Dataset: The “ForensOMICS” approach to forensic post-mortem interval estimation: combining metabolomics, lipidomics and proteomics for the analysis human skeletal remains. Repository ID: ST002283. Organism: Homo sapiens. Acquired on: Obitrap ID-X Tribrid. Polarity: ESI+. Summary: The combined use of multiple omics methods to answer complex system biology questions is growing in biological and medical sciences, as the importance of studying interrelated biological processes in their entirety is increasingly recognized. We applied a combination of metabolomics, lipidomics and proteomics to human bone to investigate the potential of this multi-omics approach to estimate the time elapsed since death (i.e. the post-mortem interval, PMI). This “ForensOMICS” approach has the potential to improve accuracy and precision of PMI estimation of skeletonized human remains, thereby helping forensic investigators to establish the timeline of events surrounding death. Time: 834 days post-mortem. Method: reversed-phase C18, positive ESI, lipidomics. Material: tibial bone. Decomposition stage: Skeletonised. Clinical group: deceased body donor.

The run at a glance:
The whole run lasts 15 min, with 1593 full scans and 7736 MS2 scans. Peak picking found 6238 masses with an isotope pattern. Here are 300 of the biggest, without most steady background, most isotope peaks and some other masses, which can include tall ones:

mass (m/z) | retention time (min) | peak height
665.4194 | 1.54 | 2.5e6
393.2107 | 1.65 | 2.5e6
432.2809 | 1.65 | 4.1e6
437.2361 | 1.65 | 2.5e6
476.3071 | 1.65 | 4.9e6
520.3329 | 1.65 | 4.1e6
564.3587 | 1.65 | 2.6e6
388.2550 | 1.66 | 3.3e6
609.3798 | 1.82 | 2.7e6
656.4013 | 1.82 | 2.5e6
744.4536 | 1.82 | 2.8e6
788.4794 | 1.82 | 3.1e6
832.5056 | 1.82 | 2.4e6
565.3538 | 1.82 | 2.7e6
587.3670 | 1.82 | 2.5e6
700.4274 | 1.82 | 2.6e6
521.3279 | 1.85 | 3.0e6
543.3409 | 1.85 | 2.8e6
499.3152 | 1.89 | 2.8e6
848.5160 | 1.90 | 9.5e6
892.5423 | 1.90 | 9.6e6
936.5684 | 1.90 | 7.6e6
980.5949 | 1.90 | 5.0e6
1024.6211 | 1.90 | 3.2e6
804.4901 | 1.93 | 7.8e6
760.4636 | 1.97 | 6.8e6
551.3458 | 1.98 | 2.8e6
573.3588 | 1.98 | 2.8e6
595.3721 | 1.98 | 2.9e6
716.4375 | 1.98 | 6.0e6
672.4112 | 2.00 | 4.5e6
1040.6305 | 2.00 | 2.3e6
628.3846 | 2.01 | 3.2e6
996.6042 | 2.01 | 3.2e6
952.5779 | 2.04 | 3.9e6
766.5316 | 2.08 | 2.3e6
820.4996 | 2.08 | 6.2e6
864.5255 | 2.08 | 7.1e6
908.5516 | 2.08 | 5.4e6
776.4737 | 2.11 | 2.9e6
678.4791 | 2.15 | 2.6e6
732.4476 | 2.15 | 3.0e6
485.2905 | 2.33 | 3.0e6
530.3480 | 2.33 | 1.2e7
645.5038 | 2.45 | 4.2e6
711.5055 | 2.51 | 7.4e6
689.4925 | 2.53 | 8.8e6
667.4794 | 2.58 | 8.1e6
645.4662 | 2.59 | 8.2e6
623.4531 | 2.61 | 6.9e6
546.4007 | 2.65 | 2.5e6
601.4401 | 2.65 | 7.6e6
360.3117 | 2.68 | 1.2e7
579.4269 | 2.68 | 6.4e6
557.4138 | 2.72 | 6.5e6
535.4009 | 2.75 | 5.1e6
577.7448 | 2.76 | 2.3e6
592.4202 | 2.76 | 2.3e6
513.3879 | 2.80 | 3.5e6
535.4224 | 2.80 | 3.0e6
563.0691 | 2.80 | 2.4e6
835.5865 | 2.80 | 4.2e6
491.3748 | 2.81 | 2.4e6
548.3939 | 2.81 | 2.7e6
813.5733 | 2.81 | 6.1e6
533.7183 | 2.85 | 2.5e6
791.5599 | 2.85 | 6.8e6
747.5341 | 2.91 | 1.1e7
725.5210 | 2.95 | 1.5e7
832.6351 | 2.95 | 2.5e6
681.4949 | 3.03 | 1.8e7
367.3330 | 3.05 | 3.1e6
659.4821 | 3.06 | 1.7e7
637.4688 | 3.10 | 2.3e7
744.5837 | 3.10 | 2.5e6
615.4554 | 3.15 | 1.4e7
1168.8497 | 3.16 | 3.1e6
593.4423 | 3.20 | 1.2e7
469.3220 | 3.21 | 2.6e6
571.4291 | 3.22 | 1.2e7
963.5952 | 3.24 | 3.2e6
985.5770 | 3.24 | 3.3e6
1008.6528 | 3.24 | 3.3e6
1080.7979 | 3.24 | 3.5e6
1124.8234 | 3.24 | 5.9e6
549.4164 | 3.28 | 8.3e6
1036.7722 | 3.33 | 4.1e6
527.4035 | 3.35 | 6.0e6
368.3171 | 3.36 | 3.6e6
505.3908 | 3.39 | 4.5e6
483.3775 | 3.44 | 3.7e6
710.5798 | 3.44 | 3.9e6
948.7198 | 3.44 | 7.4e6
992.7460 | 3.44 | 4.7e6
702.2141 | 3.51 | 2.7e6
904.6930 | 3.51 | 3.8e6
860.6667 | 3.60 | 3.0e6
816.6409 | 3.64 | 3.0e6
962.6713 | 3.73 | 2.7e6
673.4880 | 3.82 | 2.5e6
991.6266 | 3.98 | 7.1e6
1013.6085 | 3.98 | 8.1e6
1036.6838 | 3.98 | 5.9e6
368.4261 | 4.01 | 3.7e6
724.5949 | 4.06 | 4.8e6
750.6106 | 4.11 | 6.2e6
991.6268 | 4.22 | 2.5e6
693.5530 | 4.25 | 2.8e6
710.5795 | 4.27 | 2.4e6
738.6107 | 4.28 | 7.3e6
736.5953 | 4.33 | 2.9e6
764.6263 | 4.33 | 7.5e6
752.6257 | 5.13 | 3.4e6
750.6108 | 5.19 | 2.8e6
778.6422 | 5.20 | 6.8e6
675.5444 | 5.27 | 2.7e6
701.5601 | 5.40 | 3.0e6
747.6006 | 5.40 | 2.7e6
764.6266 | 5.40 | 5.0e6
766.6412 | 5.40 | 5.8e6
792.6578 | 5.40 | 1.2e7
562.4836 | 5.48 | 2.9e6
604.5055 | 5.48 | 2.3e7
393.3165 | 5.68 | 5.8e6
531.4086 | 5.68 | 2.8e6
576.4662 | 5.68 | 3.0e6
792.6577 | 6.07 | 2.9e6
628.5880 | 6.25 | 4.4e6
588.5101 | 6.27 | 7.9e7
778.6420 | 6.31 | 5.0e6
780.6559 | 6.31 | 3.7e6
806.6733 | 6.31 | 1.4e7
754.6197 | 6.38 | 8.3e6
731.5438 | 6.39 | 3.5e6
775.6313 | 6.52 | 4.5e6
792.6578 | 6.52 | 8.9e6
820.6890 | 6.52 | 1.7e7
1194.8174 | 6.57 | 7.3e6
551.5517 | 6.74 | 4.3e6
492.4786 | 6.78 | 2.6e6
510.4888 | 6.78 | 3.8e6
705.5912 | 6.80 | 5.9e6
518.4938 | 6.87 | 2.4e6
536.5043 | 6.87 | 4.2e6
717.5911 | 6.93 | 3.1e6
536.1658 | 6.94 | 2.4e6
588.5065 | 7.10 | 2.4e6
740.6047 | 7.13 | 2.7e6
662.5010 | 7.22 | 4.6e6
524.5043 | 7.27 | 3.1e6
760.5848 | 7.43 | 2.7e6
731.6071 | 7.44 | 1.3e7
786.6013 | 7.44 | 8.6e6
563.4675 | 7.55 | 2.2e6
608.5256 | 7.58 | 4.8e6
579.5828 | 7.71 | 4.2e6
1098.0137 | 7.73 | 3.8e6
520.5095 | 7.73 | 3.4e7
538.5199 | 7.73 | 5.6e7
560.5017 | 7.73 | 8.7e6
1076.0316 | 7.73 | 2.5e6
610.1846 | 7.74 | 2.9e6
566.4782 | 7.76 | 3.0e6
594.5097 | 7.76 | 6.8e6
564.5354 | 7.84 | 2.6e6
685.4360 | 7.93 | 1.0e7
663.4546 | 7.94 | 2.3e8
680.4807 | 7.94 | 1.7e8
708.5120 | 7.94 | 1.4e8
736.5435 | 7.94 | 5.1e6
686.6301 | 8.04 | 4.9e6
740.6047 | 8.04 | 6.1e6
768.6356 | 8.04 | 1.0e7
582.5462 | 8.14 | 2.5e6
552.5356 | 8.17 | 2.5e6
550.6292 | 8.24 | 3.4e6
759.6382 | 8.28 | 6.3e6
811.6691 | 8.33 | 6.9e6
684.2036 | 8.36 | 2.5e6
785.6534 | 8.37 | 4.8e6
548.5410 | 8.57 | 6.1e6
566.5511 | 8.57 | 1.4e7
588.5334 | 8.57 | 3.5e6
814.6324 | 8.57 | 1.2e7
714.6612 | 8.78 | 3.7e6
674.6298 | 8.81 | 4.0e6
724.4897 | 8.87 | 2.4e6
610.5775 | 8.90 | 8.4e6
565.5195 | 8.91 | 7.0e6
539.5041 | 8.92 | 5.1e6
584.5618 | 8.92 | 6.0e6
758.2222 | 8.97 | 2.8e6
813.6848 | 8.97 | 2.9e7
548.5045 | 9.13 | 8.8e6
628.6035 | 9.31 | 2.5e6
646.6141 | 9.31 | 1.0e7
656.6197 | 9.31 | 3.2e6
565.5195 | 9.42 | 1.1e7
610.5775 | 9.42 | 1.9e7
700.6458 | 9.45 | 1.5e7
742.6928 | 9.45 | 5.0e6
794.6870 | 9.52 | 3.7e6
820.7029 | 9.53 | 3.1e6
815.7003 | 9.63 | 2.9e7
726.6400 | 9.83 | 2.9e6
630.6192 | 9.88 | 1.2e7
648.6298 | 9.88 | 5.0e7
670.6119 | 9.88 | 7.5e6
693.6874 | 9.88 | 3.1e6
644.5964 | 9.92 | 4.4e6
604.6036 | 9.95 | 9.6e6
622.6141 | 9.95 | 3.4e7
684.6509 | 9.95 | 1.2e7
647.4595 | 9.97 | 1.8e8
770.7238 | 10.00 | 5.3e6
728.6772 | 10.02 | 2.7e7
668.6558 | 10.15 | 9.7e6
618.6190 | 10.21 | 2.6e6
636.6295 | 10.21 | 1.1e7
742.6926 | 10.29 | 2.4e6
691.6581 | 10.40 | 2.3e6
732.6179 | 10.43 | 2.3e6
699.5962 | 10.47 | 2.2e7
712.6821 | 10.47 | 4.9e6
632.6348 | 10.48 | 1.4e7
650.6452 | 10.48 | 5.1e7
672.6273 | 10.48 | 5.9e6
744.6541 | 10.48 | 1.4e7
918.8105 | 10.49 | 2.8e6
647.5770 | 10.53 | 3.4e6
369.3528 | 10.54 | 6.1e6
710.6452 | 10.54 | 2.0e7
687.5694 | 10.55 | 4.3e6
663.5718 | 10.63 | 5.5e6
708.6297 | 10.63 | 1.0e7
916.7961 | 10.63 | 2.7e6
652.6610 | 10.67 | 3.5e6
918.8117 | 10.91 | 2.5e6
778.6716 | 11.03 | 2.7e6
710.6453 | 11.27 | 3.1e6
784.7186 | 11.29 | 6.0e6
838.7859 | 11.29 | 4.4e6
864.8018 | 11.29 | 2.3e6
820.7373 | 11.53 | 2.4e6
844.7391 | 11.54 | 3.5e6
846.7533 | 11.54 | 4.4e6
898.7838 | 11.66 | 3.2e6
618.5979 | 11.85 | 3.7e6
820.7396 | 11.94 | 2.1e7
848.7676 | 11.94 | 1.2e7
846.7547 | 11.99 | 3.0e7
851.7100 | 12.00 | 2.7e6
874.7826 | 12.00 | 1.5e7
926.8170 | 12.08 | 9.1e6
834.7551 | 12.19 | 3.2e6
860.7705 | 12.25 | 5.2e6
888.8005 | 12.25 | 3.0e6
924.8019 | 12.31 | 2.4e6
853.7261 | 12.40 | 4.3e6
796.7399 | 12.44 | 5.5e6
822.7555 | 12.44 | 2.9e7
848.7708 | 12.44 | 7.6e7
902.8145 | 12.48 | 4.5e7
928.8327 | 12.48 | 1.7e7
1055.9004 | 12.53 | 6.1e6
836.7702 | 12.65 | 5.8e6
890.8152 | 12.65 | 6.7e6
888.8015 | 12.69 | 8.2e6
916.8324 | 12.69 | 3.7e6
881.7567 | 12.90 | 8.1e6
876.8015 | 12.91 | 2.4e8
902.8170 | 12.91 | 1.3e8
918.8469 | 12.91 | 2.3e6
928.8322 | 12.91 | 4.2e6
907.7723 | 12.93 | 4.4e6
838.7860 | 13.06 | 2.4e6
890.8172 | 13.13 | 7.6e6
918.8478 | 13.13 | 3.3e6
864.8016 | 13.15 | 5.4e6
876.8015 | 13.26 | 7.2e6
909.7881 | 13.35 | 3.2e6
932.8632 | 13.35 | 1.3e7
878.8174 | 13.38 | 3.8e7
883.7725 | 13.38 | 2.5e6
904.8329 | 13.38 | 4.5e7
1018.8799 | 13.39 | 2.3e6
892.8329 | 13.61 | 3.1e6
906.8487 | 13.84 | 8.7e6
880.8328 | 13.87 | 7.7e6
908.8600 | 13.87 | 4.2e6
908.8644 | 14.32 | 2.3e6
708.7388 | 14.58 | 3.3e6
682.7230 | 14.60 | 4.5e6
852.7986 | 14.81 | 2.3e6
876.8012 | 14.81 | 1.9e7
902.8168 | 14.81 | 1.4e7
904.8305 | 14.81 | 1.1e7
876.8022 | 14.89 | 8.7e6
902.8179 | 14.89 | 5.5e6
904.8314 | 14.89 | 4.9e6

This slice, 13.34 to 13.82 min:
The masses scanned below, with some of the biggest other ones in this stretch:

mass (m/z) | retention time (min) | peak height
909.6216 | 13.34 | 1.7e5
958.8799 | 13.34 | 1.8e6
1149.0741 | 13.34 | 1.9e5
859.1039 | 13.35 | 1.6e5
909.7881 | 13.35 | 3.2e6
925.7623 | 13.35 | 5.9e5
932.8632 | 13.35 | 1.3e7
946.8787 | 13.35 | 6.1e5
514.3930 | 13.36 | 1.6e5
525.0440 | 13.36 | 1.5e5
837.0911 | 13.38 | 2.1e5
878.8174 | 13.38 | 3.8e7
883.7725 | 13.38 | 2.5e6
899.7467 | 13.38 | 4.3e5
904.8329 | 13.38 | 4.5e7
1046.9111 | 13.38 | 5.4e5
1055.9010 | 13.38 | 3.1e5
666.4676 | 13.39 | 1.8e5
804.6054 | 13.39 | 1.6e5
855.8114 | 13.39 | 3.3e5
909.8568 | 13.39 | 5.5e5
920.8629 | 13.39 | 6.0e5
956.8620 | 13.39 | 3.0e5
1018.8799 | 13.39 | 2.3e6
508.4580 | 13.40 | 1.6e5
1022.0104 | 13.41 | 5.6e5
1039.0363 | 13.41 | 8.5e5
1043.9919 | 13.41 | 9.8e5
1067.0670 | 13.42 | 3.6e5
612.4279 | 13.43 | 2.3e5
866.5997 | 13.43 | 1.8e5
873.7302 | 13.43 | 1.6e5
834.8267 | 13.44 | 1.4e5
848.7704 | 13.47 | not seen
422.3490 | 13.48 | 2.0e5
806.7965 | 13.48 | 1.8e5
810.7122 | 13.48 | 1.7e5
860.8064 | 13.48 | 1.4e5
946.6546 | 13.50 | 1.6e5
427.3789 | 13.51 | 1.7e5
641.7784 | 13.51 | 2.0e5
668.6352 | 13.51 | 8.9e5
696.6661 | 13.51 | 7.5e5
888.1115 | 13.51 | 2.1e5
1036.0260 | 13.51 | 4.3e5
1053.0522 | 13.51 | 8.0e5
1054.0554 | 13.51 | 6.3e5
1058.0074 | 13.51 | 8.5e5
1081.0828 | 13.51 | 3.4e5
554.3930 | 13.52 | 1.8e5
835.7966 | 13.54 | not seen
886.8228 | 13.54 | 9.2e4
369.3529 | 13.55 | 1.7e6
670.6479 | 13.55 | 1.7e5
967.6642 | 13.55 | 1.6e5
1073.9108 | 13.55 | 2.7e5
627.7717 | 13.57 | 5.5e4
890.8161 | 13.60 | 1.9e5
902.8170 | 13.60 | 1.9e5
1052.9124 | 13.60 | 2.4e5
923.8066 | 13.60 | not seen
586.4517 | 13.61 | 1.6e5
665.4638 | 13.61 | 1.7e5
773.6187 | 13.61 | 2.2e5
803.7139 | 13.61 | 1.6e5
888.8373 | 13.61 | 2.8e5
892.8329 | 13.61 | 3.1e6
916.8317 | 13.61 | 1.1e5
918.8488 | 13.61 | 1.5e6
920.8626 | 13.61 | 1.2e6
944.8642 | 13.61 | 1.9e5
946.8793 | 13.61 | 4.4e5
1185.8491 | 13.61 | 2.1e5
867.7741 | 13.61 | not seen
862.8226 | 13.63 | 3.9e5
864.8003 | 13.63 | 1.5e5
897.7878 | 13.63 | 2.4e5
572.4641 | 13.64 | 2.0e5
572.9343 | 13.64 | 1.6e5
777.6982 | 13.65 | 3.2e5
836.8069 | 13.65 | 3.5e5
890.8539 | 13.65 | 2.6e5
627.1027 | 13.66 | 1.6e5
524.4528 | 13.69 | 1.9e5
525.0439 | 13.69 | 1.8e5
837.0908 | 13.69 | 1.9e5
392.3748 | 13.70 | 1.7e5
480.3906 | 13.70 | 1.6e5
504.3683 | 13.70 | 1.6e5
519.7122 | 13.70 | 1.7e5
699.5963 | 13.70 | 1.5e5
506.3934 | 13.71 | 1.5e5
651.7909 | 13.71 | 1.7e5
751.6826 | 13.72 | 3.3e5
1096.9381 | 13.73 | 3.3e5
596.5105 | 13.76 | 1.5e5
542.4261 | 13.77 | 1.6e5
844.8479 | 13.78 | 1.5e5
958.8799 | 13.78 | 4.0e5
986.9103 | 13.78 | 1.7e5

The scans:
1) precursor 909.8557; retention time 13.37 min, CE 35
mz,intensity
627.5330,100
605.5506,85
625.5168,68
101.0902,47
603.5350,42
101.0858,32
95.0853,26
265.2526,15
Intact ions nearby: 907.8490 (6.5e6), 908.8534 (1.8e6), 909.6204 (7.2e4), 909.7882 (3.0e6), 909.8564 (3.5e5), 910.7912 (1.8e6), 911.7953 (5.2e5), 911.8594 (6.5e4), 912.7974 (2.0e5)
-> Ion formula probably C56H113N2O6+. This ion alone may not settle the call. The spectrum may be mixed.

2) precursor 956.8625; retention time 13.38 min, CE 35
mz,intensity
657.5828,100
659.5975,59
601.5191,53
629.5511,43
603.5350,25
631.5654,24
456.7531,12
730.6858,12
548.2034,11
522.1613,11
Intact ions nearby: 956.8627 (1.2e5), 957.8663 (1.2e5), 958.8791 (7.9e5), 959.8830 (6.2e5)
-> triacylglycerol; TG 58:4; C61H110O6; [M+NH4]+.
Peaks: 659.5975 = C43H79O4+; 657.5828 = C43H77O4+; 631.5654 = C41H75O4+; 629.5511 = C41H73O4+; 603.5350 = C39H71O4+; 601.5191 = C39H69O4+

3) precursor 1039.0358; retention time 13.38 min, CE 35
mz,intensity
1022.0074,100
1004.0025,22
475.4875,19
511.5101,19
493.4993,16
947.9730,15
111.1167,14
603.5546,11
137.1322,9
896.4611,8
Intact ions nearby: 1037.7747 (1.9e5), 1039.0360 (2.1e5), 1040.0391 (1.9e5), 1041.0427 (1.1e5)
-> Neutral losses: NH3 to 1022.0074, C3H9NO2 to 947.9730. Low-mass fragments fit 137.1322 C10H17+, 111.1167 C8H15+.

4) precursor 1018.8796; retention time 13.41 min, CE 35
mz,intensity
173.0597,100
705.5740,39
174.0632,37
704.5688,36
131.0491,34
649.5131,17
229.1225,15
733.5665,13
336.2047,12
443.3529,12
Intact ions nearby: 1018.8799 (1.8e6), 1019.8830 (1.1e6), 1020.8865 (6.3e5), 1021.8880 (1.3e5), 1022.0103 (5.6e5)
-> Ion formula probably C66H116NO6+.
Peaks: 443.3529 = C29H47O3+; 229.1225 = C15H17O2+; 173.0597 = C11H9O2+; 131.0491 = C9H7O+

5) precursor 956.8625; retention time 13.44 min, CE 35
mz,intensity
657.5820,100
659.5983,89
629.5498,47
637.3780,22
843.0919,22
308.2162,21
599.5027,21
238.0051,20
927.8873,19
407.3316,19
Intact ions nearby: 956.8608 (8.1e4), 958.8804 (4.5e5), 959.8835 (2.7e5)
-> Ion C61H114NO6+, likely [M+NH4]+ of C61H110O6; structure open.
Peaks: 659.5983 = C43H79O4+; 657.5820 = C43H77O4+; 629.5498 = C41H73O4+; 599.5027 = C39H67O4+; 407.3316 = C29H43O+

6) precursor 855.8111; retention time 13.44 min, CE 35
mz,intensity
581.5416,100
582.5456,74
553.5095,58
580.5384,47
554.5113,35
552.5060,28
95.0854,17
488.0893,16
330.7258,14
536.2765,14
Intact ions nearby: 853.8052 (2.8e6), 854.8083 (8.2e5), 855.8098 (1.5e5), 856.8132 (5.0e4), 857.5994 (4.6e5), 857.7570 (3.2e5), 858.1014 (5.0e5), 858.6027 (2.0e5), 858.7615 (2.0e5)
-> Ion formula probably C52H107N2O6+. This ion alone may not settle the call.

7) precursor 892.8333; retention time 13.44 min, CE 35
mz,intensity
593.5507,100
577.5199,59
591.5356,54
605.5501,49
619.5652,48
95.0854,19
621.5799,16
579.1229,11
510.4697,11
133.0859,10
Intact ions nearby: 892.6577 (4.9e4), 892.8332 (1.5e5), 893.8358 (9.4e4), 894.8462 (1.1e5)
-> Level 3: TG 53:1 | C56H106O6 | [M+NH4]+.
Peaks: 621.5799 = C40H77O4+; 619.5652 = C40H75O4+; 605.5501 = C39H73O4+; 593.5507 = C38H73O4+; 591.5356 = C38H71O4+; 577.5199 = C37H69O4+; 95.0854 = C7H11+

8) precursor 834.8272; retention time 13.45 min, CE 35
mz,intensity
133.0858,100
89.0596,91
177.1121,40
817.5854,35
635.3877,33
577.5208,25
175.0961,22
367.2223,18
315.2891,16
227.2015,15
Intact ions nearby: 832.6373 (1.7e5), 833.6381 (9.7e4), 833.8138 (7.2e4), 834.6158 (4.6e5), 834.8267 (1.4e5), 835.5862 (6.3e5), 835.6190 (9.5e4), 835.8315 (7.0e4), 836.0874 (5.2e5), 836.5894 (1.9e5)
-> Low-mass fragments fit 89.0596 C4H9O2+. The spectrum may be mixed.

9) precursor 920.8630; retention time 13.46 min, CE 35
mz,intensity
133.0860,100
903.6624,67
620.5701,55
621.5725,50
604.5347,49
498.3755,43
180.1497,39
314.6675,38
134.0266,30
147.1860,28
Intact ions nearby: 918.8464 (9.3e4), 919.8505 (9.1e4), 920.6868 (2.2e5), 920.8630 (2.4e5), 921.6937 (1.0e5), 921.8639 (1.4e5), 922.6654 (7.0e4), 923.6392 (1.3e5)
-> Ion formula probably C58H114NO6+.

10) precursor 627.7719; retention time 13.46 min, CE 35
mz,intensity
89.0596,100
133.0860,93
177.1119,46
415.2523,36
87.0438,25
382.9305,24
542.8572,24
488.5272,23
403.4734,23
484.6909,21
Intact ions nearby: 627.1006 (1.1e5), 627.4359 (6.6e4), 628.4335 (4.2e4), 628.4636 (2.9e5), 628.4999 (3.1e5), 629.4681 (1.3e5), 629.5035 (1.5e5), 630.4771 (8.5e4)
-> Low-mass fragments fit 89.0596 C4H9O2+, 87.0438 C4H7O2+.

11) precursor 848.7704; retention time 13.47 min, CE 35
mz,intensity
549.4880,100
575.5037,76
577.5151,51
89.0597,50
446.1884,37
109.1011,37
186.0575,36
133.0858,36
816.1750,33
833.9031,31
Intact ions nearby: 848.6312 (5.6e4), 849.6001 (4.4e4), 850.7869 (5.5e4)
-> triacylglycerol; TG 50:2; C53H98O6; [M+NH4]+.
Peaks: 575.5037 = C37H67O4+; 549.4880 = C35H65O4+; 109.1011 = C8H13+

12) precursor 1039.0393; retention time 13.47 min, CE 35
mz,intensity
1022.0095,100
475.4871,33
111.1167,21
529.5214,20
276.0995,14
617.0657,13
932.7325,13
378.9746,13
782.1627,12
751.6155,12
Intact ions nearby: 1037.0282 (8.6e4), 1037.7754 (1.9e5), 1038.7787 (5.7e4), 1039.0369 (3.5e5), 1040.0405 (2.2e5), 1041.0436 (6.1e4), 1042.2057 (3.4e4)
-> Neutral losses: NH3 to 1022.0095. Low-mass fragments fit 111.1167 C8H15+.

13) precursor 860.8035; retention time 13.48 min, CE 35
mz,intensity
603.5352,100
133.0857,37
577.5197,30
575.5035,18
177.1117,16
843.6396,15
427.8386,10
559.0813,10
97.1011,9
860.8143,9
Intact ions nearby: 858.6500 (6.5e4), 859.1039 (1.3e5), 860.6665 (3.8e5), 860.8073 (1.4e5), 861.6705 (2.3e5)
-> Ion C55H106NO5+, likely [M+NH4]+ of C55H102O5; structure open. A better scan would help confirm this. The spectrum may be mixed.
Peaks: 860.8143 = C55H106NO5+ (precursor); 603.5352 = C39H71O4+; 577.5197 = C37H69O4+; 575.5035 = C37H67O4+; 97.1011 = C7H13+

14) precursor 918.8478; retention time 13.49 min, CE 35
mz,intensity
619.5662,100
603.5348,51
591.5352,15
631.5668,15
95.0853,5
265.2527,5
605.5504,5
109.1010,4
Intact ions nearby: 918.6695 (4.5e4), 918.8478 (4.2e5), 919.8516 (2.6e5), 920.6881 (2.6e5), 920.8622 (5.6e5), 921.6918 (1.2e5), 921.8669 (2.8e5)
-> Level 3: TG 55:2 | C58H108O6 | [M+NH4]+.
Peaks: 631.5668 = C41H75O4+; 619.5662 = C40H75O4+; 605.5504 = C39H73O4+; 603.5348 = C39H71O4+; 591.5352 = C38H71O4+; 265.2527 = C18H33O+; 109.1010 = C8H13+; 95.0853 = C7H11+

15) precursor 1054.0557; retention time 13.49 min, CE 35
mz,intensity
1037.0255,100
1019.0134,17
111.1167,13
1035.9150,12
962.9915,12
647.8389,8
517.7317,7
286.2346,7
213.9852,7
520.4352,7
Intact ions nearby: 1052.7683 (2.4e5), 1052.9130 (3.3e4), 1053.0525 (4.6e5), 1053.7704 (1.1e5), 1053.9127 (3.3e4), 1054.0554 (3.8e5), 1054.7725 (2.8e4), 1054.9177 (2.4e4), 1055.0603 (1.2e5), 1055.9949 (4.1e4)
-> Neutral losses: NH3 to 1037.0255, C3H9NO2 to 962.9915. Low-mass fragments fit 111.1167 C8H15+.

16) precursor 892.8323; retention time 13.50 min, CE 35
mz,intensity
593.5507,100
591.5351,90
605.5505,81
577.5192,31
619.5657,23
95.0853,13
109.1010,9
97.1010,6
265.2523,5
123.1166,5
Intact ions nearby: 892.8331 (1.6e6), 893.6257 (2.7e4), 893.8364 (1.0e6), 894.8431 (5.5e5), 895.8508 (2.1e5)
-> [M+NH4]+ of TG 53:1, C56H106O6 (rule-based lipid annotation). Only the total of carbons and double bonds is known.
Peaks: 619.5657 = C40H75O4+; 605.5505 = C39H73O4+; 593.5507 = C38H73O4+; 591.5351 = C38H71O4+; 577.5192 = C37H69O4+; 265.2523 = C18H33O+; 123.1166 = C9H15+; 109.1010 = C8H13+; 97.1010 = C7H13+; 95.0853 = C7H11+

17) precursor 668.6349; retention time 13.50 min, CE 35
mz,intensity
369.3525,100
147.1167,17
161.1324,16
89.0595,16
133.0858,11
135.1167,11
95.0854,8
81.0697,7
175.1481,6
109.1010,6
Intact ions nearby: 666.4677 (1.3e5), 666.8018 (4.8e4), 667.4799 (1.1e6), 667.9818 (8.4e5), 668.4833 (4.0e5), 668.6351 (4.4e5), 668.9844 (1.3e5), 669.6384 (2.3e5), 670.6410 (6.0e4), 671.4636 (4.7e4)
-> C45H78O2, seen as [M+NH4]+: CE 18:1.
Peaks: 369.3525 = C27H45+; 175.1481 = C13H19+; 161.1324 = C12H17+; 147.1167 = C11H15+; 135.1167 = C10H15+; 109.1010 = C8H13+; 95.0854 = C7H11+; 81.0697 = C6H9+

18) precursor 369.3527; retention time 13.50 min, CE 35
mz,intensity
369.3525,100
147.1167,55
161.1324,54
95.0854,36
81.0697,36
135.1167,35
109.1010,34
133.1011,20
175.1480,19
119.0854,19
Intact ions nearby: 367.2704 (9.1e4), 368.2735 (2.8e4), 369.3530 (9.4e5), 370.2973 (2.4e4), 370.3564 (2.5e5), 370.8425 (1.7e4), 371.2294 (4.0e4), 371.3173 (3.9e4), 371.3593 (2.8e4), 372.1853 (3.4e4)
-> Composition C27H45+; not identified further. Possibly formed in the source.
Peaks: 369.3525 = C27H45+ (precursor); 175.1480 = C13H19+ (C14H26 lost); 161.1324 = C12H17+; 147.1167 = C11H15+; 135.1167 = C10H15+; 119.0854 = C9H11+; 109.1010 = C8H13+; 95.0854 = C7H11+; 81.0697 = C6H9+

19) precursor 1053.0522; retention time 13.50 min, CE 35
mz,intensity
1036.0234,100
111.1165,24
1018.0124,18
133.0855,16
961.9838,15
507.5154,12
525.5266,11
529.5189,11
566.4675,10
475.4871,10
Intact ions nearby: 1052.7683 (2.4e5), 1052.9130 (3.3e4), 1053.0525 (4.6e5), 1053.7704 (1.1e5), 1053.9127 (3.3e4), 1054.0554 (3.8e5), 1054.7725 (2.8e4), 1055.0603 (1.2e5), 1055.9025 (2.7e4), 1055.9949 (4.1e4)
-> Neutral losses: NH3 to 1036.0234, H2O + NH3 to 1018.0124. Low-mass fragments fit 111.1165 C8H15+.

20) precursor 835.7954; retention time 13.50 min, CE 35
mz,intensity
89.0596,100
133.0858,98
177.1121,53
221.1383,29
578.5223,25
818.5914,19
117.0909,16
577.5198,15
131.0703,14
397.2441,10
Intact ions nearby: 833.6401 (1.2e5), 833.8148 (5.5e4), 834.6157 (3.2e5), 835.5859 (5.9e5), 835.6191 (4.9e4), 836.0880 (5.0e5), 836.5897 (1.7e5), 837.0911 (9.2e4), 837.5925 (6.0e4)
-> Ion formula probably C53H104NO5+.

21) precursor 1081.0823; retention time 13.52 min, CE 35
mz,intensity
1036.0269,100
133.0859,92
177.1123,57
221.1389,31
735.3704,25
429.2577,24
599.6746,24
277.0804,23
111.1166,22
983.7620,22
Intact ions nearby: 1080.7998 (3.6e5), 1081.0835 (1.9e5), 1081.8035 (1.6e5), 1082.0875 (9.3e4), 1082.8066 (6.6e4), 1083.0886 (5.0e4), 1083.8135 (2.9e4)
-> Low-mass fragments fit 111.1166 C8H15+. The spectrum may be mixed.

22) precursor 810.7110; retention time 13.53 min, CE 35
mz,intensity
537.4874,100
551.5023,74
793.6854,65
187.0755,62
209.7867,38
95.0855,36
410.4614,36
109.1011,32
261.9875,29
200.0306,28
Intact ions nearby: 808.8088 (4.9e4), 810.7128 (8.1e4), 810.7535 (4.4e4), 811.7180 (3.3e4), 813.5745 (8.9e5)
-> Neutral losses: NH3 to 793.6854. Low-mass fragments fit 109.1011 C8H13+, 95.0855 C7H11+.

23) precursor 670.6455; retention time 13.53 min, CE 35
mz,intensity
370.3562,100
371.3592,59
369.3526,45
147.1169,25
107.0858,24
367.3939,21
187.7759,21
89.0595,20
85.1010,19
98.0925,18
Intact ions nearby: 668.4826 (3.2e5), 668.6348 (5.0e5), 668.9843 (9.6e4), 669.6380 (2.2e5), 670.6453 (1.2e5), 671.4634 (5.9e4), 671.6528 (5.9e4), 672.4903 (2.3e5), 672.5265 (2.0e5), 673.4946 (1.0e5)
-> Low-mass fragments fit 147.1169 C11H15+, 107.0858 C8H11+, 89.0595 C4H9O2+, 85.1010 C6H13+.

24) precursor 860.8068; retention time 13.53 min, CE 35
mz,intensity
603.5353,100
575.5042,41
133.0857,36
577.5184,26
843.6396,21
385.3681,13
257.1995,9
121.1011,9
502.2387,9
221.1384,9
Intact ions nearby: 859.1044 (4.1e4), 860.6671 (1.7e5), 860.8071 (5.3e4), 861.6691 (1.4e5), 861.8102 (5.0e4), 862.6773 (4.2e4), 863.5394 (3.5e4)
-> Ion C55H106NO5+, likely [M+NH4]+ of C55H102O5; structure open.
Peaks: 603.5353 = C39H71O4+; 577.5184 = C37H69O4+; 575.5042 = C37H67O4+; 385.3681 = C24H49O3+; 121.1011 = C9H13+

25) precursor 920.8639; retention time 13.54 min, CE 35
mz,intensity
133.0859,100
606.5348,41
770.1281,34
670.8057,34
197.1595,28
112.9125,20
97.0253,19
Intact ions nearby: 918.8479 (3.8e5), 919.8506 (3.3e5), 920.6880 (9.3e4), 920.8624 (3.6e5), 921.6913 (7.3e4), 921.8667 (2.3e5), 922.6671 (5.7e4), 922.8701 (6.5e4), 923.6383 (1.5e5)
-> Ion C58H114NO6+, likely [M+NH4]+ of C58H110O6; structure open. Some main peaks are unassigned, so the spectrum may be mixed.

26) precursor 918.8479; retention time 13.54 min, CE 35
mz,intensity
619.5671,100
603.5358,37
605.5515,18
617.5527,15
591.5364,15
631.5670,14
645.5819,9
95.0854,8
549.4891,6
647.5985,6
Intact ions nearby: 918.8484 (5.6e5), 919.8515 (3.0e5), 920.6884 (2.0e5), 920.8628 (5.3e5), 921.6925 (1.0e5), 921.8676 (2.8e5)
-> triacylglycerol; TG 55:2; C58H108O6; [M+NH4]+.
Peaks: 647.5985 = C42H79O4+; 645.5819 = C42H77O4+; 631.5670 = C41H75O4+; 619.5671 = C40H75O4+; 605.5515 = C39H73O4+; 603.5358 = C39H71O4+; 591.5364 = C38H71O4+; 549.4891 = C35H65O4+; 95.0854 = C7H11+

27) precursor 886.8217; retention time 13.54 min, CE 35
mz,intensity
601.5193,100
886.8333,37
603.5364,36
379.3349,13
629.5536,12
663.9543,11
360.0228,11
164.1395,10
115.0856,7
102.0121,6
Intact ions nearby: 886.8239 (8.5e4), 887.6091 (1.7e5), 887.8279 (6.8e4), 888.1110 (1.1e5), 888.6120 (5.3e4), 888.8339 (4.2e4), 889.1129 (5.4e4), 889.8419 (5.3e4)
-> Ion C57H108NO5+, likely [M+NH4]+ of C57H104O5; structure open.
Peaks: 603.5364 = C39H71O4+; 601.5193 = C39H69O4+; 379.3349 = C28H43+

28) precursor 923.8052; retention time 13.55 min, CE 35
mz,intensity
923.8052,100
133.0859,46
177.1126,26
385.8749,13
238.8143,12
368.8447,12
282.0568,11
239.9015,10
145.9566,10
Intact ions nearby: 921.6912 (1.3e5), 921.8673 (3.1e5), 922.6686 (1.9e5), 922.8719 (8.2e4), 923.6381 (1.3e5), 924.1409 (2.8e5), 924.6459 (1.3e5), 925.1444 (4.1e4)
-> Ion formula probably C58H108NaO6+.

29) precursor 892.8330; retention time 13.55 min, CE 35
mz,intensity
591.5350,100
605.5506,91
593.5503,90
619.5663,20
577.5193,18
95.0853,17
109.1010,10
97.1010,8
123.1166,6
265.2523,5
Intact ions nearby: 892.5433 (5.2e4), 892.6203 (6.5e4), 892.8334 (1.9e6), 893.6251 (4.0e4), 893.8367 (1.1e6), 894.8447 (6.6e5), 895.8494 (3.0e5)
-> [M+NH4]+ of TG 53:1, C56H106O6 (rule-based lipid annotation).
Peaks: 619.5663 = C40H75O4+; 605.5506 = C39H73O4+; 593.5503 = C38H73O4+; 591.5350 = C38H71O4+; 577.5193 = C37H69O4+; 265.2523 = C18H33O+; 123.1166 = C9H15+; 109.1010 = C8H13+; 97.1010 = C7H13+; 95.0853 = C7H11+

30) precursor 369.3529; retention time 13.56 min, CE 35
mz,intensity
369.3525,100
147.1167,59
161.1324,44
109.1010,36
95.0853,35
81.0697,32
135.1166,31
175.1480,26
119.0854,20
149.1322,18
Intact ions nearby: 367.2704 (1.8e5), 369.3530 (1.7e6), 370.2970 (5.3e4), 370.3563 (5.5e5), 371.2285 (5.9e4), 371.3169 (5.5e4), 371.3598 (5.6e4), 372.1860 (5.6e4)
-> Composition C27H45+; not identified further. Possibly formed in the source.
Peaks: 369.3525 = C27H45+ (precursor); 175.1480 = C13H19+ (C14H26 lost); 161.1324 = C12H17+; 149.1322 = C11H17+; 147.1167 = C11H15+; 135.1166 = C10H15+; 119.0854 = C9H11+; 109.1010 = C8H13+; 95.0853 = C7H11+; 81.0697 = C6H9+

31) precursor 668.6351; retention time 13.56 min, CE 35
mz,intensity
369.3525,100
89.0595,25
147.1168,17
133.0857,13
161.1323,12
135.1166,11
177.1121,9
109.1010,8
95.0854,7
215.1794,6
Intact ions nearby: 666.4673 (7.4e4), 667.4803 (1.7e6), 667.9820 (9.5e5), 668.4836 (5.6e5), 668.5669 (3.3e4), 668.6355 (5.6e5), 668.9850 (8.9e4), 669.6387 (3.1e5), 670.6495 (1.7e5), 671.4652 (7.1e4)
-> A weak lead: CE 18:1, C45H78O2, [M+NH4]+. The spectrum may be mixed.
Peaks: 369.3525 = C27H45+; 215.1794 = C16H23+; 161.1323 = C12H17+; 147.1168 = C11H15+; 135.1166 = C10H15+; 109.1010 = C8H13+; 95.0854 = C7H11+

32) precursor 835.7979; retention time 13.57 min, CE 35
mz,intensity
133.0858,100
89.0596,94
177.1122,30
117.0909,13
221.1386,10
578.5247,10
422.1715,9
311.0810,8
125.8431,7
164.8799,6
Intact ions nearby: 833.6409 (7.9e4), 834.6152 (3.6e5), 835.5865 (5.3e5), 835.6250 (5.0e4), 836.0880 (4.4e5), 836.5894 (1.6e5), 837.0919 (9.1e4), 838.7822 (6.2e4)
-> Ion formula probably C53H104NO5+.

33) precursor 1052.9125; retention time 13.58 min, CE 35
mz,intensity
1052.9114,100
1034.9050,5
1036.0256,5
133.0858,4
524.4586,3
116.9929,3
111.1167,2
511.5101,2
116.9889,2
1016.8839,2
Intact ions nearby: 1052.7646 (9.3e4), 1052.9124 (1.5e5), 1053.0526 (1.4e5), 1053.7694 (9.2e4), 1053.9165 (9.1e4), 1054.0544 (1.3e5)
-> Low-mass fragments fit 111.1167 C8H15+. The spectrum may be mixed.

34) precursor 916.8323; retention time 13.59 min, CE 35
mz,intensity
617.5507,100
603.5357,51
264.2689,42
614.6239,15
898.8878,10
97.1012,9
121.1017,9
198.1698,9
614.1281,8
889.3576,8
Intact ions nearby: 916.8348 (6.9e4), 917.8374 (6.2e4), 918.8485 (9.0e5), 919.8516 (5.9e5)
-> Composition C58H110NO6+; not identified further. Class: Glycerolipids.
Peaks: 617.5507 = C40H73O4+; 614.6239 = C42H80NO+; 603.5357 = C39H71O4+; 264.2689 = C18H34N+; 121.1017 = C9H13+; 97.1012 = C7H13+

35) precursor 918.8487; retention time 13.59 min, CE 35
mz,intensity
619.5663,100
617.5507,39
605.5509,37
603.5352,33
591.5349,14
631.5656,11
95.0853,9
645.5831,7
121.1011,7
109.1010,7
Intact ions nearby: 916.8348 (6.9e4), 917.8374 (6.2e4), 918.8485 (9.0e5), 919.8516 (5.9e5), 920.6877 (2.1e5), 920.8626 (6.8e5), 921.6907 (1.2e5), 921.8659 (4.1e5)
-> Level 3: TG 55:2 | C58H108O6 | [M+NH4]+.
Peaks: 645.5831 = C42H77O4+; 631.5656 = C41H75O4+; 619.5663 = C40H75O4+; 617.5507 = C40H73O4+; 605.5509 = C39H73O4+; 603.5352 = C39H71O4+; 591.5349 = C38H71O4+; 121.1011 = C9H13+; 109.1010 = C8H13+; 95.0853 = C7H11+

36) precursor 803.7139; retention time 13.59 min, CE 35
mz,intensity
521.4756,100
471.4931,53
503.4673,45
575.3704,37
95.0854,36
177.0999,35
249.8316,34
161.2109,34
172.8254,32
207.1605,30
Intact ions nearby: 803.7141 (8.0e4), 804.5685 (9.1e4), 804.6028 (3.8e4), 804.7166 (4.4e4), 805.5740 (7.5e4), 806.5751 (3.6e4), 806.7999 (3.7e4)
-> Low-mass fragments fit 95.0854 C7H11+.

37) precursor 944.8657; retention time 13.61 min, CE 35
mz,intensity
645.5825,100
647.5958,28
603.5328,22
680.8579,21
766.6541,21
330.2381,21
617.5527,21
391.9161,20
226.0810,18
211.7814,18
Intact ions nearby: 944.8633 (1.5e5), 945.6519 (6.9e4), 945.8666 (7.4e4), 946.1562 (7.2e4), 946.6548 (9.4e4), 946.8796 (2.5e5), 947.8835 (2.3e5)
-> Level 3: TG 57:3 | C60H110O6 | [M+NH4]+.
Peaks: 647.5958 = C42H79O4+; 645.5825 = C42H77O4+; 603.5328 = C39H71O4+

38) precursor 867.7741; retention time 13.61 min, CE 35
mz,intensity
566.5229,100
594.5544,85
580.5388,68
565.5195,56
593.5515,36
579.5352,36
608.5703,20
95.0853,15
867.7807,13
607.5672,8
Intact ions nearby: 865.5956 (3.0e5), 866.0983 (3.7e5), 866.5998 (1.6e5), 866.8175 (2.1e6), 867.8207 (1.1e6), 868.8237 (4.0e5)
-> Low-mass fragments fit 95.0853 C7H11+.

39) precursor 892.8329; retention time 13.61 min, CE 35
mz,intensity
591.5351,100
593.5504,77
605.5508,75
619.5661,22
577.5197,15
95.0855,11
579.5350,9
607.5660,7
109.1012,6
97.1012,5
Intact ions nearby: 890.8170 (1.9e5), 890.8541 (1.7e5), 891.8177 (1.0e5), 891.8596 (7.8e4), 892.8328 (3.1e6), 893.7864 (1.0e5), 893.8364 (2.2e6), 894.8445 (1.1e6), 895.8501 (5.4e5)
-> Lipid: TG 53:1 (C56H106O6, [M+NH4]+).
Peaks: 619.5661 = C40H75O4+; 607.5660 = C39H75O4+; 605.5508 = C39H73O4+; 593.5504 = C38H73O4+; 591.5351 = C38H71O4+; 579.5350 = C37H71O4+; 577.5197 = C37H69O4+; 109.1012 = C8H13+; 97.1012 = C7H13+; 95.0855 = C7H11+

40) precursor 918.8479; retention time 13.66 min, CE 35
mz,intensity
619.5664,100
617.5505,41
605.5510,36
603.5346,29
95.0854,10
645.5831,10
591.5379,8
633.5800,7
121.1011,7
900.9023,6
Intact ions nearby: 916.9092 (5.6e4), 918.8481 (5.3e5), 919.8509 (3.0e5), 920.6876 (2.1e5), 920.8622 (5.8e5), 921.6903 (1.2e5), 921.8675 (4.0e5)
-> [M+NH4]+ of TG 55:2, C58H108O6 (rule-based lipid annotation).
Peaks: 645.5831 = C42H77O4+; 633.5800 = C41H77O4+; 619.5664 = C40H75O4+; 617.5505 = C40H73O4+; 605.5510 = C39H73O4+; 603.5346 = C39H71O4+; 121.1011 = C9H13+; 95.0854 = C7H11+

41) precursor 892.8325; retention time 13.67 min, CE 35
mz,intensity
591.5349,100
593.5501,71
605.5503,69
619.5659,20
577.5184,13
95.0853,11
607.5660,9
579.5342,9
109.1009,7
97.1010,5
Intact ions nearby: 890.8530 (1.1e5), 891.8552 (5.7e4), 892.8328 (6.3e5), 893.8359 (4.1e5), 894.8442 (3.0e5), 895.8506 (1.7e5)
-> Lipid: TG 53:1 (C56H106O6, [M+NH4]+).
Peaks: 619.5659 = C40H75O4+; 607.5660 = C39H75O4+; 605.5503 = C39H73O4+; 593.5501 = C38H73O4+; 591.5349 = C38H71O4+; 579.5342 = C37H71O4+; 577.5184 = C37H69O4+; 109.1009 = C8H13+; 97.1010 = C7H13+; 95.0853 = C7H11+

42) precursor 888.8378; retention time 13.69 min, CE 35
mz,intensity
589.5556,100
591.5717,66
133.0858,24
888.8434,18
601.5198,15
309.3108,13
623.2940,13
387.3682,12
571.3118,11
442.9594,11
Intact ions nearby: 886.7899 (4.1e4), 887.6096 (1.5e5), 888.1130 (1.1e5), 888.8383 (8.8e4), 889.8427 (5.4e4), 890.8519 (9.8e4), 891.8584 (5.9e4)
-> Ion formula probably C57H110NO5+.
Peaks: 888.8434 = C57H110NO5+ (precursor); 591.5717 = C39H75O3+; 589.5556 = C39H73O3+

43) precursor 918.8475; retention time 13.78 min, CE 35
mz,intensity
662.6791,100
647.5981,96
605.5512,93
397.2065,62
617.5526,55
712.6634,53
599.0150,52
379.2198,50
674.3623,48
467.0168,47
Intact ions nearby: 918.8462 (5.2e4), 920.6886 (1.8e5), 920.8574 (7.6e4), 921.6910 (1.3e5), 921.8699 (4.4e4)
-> Composition C58H112NO6+; not identified further.

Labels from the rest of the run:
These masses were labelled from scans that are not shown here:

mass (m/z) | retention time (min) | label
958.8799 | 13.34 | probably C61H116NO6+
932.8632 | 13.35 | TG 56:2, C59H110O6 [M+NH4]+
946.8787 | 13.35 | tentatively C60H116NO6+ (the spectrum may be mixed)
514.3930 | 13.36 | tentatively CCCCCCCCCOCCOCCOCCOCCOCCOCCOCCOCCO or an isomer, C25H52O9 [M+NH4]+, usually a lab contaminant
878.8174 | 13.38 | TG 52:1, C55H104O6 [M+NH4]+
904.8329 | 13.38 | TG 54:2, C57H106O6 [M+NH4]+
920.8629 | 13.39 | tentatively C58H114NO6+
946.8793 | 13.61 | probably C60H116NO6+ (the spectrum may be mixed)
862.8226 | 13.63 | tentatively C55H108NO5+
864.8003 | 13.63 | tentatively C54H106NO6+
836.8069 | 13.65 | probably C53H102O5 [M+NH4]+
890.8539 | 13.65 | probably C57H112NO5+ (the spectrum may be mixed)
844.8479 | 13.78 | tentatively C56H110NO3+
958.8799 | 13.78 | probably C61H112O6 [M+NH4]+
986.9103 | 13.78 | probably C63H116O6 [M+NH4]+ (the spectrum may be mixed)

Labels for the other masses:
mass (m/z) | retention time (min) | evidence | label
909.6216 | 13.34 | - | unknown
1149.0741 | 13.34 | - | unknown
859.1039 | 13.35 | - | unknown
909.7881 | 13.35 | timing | probably [M+Na]+ of the molecule that gives 904.8329 (TG 54:2)
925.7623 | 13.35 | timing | probably [M+K]+ of the molecule that gives 904.8329 (TG 54:2)
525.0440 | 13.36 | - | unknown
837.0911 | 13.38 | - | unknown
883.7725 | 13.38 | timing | probably [M+Na]+ of the molecule that gives 878.8174 (TG 52:1)
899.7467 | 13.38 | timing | probably [M+K]+ of the molecule that gives 878.8174 (TG 52:1)
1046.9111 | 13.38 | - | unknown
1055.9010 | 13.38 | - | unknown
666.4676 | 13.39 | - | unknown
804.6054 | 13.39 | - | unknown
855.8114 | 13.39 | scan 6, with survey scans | probably an isotope peak of 852.8018, and not the ion that its scan alone suggests
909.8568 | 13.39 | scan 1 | tentatively C56H113N2O6+ (the spectrum may be mixed)
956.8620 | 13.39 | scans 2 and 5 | TG 58:4, C61H110O6 [M+NH4]+
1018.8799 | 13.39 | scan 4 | tentatively C66H116NO6+
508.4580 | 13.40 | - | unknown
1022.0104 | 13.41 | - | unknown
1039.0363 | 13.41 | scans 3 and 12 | unknown
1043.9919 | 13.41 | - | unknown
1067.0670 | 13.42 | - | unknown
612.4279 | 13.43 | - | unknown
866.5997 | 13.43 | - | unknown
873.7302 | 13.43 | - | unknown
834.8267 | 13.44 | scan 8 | unknown
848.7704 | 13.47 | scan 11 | TG 50:2, C53H98O6 [M+NH4]+ (not in the survey scan, so doubtful)
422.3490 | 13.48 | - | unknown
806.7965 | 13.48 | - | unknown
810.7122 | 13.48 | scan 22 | unknown
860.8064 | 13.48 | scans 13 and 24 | probably C55H102O5 [M+NH4]+ (the spectrum may be mixed)
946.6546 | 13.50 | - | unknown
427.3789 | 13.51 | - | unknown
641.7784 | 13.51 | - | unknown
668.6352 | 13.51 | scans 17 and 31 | putatively CE 18:1, C45H78O2 [M+NH4]+
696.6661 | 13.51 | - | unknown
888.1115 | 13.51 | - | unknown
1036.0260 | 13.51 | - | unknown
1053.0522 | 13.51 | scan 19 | unknown
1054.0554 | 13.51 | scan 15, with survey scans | probably an isotope peak of 1053.0522
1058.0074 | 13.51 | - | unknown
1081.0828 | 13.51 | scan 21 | unknown
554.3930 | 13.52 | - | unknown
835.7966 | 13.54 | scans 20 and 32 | perhaps an isotope peak of C53H104NO5+ (not in the survey scan, so doubtful)
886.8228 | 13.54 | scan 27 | probably C57H104O5 [M+NH4]+
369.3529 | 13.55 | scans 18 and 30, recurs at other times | C27H45+ (perhaps background, or a peak's tail)
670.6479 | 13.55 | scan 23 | unknown
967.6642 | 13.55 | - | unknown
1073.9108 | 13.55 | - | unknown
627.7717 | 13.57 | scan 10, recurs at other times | unknown (perhaps background, or a peak's tail)
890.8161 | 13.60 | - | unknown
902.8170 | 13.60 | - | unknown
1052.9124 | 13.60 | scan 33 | unknown
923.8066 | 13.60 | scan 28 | tentatively C58H108NaO6+ (not in the survey scan, so doubtful)
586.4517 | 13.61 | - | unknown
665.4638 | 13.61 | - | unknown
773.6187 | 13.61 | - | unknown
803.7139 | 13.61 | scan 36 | unknown
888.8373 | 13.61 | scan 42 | tentatively C57H110NO5+
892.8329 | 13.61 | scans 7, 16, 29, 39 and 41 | TG 53:1, C56H106O6 [M+NH4]+
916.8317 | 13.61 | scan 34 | C58H110NO6+
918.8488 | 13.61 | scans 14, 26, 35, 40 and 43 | TG 55:2, C58H108O6 [M+NH4]+
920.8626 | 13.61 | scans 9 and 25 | probably C58H110O6 [M+NH4]+ (the spectrum may be mixed)
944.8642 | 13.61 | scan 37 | TG 57:3, C60H110O6 [M+NH4]+
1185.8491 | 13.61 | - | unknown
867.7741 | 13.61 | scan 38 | unknown
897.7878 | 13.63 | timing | probably [M+Na]+ of the molecule that gives 892.8329 (TG 53:1)
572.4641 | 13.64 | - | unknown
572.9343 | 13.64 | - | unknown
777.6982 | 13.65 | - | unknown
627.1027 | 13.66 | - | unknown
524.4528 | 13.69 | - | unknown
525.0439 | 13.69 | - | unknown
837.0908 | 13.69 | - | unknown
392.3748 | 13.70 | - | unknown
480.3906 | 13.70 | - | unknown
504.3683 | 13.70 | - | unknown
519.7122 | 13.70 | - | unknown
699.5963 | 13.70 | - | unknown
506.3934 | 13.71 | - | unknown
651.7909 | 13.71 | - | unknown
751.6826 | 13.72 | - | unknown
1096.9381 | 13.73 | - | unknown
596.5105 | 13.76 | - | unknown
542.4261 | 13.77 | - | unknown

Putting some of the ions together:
- At 13.38 min, 3 masses probably come from one molecule, TG 54:2 (C57H106O6): 904.8329 [M+NH4]+, 909.7881 [M+Na]+ and 925.7623 [M+K]+.
- At 13.38 min, 3 masses probably come from one molecule, TG 52:1 (C55H104O6): 878.8174 [M+NH4]+, 883.7725 [M+Na]+ and 899.7467 [M+K]+.
- At 13.61 min, 2 masses probably come from one molecule, TG 53:1 (C56H106O6): 892.8329 [M+NH4]+ and 897.7878 [M+Na]+.